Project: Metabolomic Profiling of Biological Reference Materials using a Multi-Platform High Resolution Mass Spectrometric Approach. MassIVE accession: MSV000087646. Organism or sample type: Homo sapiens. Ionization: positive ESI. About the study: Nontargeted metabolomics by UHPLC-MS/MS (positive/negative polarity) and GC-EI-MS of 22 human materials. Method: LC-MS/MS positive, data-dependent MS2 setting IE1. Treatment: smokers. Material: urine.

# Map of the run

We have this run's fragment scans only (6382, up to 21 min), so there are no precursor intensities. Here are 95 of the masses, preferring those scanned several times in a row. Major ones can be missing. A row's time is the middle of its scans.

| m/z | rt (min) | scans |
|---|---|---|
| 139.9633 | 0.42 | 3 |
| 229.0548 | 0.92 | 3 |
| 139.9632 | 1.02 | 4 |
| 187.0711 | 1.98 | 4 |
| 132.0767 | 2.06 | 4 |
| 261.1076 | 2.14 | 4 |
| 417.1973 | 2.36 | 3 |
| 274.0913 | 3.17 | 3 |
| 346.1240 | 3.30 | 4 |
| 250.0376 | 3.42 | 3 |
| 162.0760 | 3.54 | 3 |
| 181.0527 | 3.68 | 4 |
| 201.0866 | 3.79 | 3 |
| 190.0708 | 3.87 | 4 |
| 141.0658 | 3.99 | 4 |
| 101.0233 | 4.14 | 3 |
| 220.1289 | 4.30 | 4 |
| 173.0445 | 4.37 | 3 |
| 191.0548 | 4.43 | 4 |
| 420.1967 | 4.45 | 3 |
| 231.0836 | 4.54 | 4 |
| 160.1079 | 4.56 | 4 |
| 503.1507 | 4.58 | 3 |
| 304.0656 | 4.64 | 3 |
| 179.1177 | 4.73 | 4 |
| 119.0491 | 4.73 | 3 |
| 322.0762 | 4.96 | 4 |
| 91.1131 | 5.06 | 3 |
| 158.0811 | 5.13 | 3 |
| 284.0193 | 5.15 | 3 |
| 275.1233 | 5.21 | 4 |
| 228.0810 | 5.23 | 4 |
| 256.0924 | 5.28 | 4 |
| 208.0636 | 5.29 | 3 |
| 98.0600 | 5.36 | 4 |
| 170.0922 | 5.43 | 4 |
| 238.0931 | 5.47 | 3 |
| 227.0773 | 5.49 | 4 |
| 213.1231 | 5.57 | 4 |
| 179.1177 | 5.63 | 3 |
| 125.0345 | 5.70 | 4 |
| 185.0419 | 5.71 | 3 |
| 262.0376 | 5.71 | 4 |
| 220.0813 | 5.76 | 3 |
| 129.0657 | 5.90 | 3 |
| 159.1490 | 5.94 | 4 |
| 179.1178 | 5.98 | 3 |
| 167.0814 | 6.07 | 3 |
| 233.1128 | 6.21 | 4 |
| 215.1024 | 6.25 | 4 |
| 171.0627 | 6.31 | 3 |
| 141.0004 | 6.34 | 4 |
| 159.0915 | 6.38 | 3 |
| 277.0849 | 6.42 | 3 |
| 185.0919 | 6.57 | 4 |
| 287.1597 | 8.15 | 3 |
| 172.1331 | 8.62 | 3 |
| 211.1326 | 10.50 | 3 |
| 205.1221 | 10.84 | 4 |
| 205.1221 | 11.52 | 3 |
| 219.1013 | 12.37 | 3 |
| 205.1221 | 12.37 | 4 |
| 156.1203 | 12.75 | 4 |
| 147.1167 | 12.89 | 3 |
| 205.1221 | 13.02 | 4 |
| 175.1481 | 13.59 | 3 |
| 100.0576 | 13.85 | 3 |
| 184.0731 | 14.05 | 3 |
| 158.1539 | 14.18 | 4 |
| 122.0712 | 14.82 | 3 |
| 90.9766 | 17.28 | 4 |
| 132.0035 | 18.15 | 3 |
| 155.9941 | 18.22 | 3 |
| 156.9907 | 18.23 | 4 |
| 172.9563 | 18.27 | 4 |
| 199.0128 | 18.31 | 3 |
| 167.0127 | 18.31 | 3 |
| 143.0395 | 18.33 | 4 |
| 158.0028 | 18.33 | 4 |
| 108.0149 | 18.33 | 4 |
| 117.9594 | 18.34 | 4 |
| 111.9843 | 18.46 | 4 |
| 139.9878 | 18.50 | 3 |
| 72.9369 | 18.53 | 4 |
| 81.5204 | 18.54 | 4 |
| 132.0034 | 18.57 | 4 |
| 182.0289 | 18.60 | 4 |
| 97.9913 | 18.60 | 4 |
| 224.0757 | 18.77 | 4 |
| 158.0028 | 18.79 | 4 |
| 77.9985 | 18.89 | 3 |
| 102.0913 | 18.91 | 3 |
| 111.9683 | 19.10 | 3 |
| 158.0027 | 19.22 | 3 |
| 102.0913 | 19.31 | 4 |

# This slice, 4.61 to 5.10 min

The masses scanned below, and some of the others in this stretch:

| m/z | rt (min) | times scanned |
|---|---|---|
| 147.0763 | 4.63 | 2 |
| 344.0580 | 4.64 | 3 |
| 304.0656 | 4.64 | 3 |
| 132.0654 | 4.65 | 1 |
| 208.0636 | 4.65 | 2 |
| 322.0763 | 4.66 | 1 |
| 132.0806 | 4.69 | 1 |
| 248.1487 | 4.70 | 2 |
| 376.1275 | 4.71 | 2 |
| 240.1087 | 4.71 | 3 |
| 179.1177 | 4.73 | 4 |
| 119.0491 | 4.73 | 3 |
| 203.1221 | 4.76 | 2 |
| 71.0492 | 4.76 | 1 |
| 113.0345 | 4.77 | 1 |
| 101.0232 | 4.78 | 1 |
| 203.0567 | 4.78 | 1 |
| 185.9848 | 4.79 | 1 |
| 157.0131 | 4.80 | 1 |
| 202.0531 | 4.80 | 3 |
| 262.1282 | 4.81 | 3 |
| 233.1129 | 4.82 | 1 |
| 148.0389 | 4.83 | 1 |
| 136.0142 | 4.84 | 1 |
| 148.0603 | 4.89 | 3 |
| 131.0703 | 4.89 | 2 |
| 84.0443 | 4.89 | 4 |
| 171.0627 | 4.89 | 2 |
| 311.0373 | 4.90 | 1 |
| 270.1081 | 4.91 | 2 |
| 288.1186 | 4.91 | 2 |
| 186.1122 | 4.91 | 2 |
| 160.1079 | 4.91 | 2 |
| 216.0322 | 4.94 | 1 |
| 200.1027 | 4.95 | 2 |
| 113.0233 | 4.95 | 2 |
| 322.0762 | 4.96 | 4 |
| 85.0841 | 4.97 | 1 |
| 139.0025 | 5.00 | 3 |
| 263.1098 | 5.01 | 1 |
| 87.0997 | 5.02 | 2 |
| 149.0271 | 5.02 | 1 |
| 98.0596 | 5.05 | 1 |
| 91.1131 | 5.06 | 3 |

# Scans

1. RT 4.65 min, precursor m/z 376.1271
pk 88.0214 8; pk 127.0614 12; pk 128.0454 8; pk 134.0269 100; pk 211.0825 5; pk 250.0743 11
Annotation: Likely NC(=O)c1ncn(C2OC(CSCCC(N)C(=O)O)C(O)C2O)c1N (C13H21N5O6S, [M+H]+). Estimated probability 0.76. Likely class: 5'-deoxyribonucleosides.
Structure candidates for C13H21N5O6S [M+H]+, most likely first:
  NC(=O)c1ncn(C2OC(CSCCC(N)C(=O)O)C(O)C2O)c1N (0.76)
  other (0.24)

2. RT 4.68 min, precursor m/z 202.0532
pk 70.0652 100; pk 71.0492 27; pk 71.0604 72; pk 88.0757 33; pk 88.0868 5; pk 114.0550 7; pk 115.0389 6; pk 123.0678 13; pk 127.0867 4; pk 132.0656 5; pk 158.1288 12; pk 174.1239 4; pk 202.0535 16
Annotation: Ion C8H12NO3S+, likely [M+H]+ of C8H11NO3S; structure open. Estimated probability 0.89.

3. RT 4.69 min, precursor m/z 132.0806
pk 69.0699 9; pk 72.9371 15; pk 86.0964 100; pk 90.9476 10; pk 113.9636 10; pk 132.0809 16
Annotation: Tentative composition C9H10N+. Possibly formed in the source. Some main peaks are unassigned, so the spectrum may be mixed.

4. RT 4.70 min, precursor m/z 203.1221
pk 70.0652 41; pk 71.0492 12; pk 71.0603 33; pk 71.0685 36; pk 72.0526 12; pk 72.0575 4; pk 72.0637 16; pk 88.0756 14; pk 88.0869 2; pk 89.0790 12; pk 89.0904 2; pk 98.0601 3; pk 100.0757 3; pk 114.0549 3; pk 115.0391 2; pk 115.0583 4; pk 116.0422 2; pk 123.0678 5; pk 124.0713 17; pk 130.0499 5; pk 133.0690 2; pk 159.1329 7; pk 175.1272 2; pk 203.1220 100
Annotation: Tentatively 2-Oxo-5-(3,3-dimethylguanidine-1-yl)pentanoic acid, CN(C)C(N)=NCCCC(=O)C(=O)O (C8H15N3O3, [M+H]+). Estimated probability 0.57. Likely class: Carboxylic acids and derivatives. What was isolated is the M+1 isotope of that ion.

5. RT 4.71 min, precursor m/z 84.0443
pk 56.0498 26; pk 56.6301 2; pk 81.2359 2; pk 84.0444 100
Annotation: Composition C4H6NO+; not identified further. A better scan would help confirm this. Estimated probability 0.98.

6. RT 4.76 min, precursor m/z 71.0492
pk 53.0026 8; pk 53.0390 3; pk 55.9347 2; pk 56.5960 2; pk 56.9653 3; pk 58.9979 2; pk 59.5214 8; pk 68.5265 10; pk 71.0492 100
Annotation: Composition C4H7O+; not identified further. A better scan would help confirm this.

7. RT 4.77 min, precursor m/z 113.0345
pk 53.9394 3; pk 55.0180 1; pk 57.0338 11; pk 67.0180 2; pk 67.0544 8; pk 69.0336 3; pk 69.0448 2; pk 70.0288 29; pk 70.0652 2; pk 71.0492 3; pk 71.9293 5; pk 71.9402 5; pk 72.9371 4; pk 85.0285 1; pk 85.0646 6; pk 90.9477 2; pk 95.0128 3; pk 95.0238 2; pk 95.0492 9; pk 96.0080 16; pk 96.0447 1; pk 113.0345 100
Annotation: Likely Uracil, O=c1cc[nH]c(=O)[nH]1 (C4H4N2O2, [M+H]+). Estimated probability 0.77.
Structure candidates for C4H4N2O2 [M+H]+, most likely first:
  Uracil, O=c1cc[nH]c(=O)[nH]1 (0.77)
  other (0.23)

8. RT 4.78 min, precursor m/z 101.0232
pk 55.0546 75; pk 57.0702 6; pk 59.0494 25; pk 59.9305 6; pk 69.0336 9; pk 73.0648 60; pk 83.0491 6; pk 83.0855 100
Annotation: Tentative composition C4H5O3+. Some main peaks are unassigned, so the spectrum may be mixed.

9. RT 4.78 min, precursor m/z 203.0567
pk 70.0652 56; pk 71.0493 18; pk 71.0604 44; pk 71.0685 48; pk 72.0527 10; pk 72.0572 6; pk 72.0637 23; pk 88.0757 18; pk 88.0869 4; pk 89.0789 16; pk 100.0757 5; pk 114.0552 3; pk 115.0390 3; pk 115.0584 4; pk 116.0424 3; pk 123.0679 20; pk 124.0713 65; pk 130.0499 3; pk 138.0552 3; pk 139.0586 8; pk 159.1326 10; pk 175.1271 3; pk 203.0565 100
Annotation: Tentative composition C8H12NO3S+. What was isolated is the M+1 isotope of that ion.

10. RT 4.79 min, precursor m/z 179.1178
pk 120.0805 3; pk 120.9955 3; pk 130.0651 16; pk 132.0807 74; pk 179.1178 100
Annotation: Composition C10H15N2O+; not identified further. Estimated probability 1.00. Likely class: Pyridines and derivatives.

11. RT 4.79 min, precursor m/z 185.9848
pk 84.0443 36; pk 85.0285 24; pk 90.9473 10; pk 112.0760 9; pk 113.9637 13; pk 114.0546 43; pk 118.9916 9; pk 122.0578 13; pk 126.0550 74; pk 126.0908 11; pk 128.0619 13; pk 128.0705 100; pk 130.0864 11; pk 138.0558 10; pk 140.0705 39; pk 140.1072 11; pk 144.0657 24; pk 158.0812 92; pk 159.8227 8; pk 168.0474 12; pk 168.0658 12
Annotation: No annotation.

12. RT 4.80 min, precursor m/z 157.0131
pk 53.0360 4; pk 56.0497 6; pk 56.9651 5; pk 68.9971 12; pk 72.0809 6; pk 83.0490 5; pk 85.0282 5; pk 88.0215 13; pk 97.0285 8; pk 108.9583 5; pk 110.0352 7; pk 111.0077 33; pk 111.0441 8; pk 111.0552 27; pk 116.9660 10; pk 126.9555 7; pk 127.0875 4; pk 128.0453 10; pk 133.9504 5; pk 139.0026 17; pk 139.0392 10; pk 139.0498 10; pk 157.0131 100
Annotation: Ion C6H5O5+, likely [M+H]+ of C6H4O5; structure open.

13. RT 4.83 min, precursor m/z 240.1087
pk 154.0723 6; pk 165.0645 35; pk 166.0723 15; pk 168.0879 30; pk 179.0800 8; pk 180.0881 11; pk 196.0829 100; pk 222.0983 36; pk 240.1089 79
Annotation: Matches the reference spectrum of Dihydrobiopterin. Formula C9H13N5O3, ion [M+H]+, structure CC(O)C(O)C1=Nc2c([nH]c(N)nc2=O)NC1. (Organoheterocyclic compounds > Pteridines and derivatives)

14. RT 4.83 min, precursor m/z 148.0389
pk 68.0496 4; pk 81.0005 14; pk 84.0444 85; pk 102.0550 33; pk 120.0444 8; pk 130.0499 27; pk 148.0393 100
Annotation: Tentative composition C8H6NO2+.

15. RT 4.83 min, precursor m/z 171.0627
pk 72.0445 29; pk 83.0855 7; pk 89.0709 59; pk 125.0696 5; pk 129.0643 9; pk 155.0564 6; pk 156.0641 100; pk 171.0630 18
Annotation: Tentative composition C6H12NaO4+. The call may need more than this one scan.

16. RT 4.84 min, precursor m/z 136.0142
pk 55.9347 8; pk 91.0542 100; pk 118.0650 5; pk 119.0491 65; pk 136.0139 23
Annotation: No annotation.

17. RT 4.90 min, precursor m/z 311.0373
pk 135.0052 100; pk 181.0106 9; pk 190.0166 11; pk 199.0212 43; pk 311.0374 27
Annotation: Formula candidates: C11H12NaO9+, score 0.30. Precursor loses C6H8O6 to 135.0052.

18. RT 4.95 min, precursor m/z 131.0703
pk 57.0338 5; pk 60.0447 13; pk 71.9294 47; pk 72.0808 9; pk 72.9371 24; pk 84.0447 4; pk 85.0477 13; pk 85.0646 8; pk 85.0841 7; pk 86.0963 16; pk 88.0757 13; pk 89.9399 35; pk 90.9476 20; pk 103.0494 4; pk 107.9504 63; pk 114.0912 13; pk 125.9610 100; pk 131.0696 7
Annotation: Reads as inorganic or metal-containing ion. Estimated probability 0.80.

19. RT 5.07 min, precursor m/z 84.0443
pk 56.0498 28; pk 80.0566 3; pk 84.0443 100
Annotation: Ion C4H6NO+, likely [M+H]+ of C4H5NO; structure open. A better scan would help confirm this. Estimated probability 0.75.

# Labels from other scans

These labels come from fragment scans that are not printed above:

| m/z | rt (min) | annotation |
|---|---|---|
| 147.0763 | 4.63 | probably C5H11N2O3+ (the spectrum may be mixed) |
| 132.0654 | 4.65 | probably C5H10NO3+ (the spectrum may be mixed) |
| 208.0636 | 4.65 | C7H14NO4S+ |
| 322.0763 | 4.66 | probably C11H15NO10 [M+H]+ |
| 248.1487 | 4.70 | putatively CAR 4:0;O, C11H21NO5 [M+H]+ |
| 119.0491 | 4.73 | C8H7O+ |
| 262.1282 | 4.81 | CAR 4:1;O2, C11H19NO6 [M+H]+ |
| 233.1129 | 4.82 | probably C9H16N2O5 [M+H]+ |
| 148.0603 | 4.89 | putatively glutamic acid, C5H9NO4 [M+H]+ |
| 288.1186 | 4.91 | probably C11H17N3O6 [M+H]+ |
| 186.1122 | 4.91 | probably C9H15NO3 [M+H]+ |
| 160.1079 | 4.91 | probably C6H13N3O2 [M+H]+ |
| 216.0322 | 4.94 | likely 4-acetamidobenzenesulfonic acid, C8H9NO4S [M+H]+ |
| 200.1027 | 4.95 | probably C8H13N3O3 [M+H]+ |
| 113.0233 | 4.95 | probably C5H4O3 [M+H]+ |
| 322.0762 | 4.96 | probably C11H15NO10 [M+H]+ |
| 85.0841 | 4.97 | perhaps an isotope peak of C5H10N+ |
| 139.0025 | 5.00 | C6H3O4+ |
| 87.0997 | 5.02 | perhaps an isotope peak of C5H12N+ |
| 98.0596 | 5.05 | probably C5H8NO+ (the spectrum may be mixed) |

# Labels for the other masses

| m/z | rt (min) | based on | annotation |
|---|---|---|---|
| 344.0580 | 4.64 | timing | probably [M+Na]+ of the molecule that gives 322.0763 (C11H15NO10) |
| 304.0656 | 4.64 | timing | probably [M+H-H2O]+ of the molecule that gives 322.0763 (C11H15NO10) |
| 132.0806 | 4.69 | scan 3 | tentatively C9H10N+ (the spectrum may be mixed) |
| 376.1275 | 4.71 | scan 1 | likely NC(=O)c1ncn(C2OC(CSCCC(N)C(=O)O)C(O)C2O)c1N, C13H21N5O6S [M+H]+ |
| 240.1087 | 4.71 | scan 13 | putatively Dihydrobiopterin, C9H13N5O3 [M+H]+ |
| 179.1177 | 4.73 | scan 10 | C10H15N2O+ |
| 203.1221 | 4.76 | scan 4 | perhaps an isotope peak of C8H16N3O3+ |
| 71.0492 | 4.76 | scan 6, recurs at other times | probably C4H7O+ (perhaps background, or a peak's tail) |
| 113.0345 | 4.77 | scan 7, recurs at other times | likely Uracil, C4H4N2O2 [M+H]+ (perhaps background, or a peak's tail) |
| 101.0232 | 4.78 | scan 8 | tentatively C4H5O3+ (the spectrum may be mixed) |
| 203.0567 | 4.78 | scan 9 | perhaps an isotope peak of C8H12NO3S+ |
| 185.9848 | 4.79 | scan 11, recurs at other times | no label (perhaps background, or a peak's tail) |
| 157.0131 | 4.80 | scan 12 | probably C6H4O5 [M+H]+ |
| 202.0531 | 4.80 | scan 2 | probably C8H11NO3S [M+H]+ |
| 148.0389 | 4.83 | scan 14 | tentatively C8H6NO2+ |
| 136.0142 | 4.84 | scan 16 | no label |
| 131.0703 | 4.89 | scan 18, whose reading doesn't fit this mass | no label |
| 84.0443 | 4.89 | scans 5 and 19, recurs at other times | probably C4H5NO [M+H]+ (perhaps background, or a peak's tail) |
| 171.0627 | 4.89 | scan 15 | tentatively C6H12NaO4+ |
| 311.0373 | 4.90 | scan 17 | no label |
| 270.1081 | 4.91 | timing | probably [M+H-H2O]+ of the molecule that gives 288.1186 (C11H17N3O6) |
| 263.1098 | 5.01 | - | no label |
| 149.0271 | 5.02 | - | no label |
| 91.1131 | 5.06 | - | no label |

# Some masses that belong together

- At 4.66 min, 3 masses probably come from one molecule, C11H15NO10: 322.0763 [M+H]+, 344.0580 [M+Na]+ and 304.0656 [M+H-H2O]+.
- At 4.91 min, 2 masses probably come from one molecule, C11H17N3O6: 288.1186 [M+H]+ and 270.1081 [M+H-H2O]+.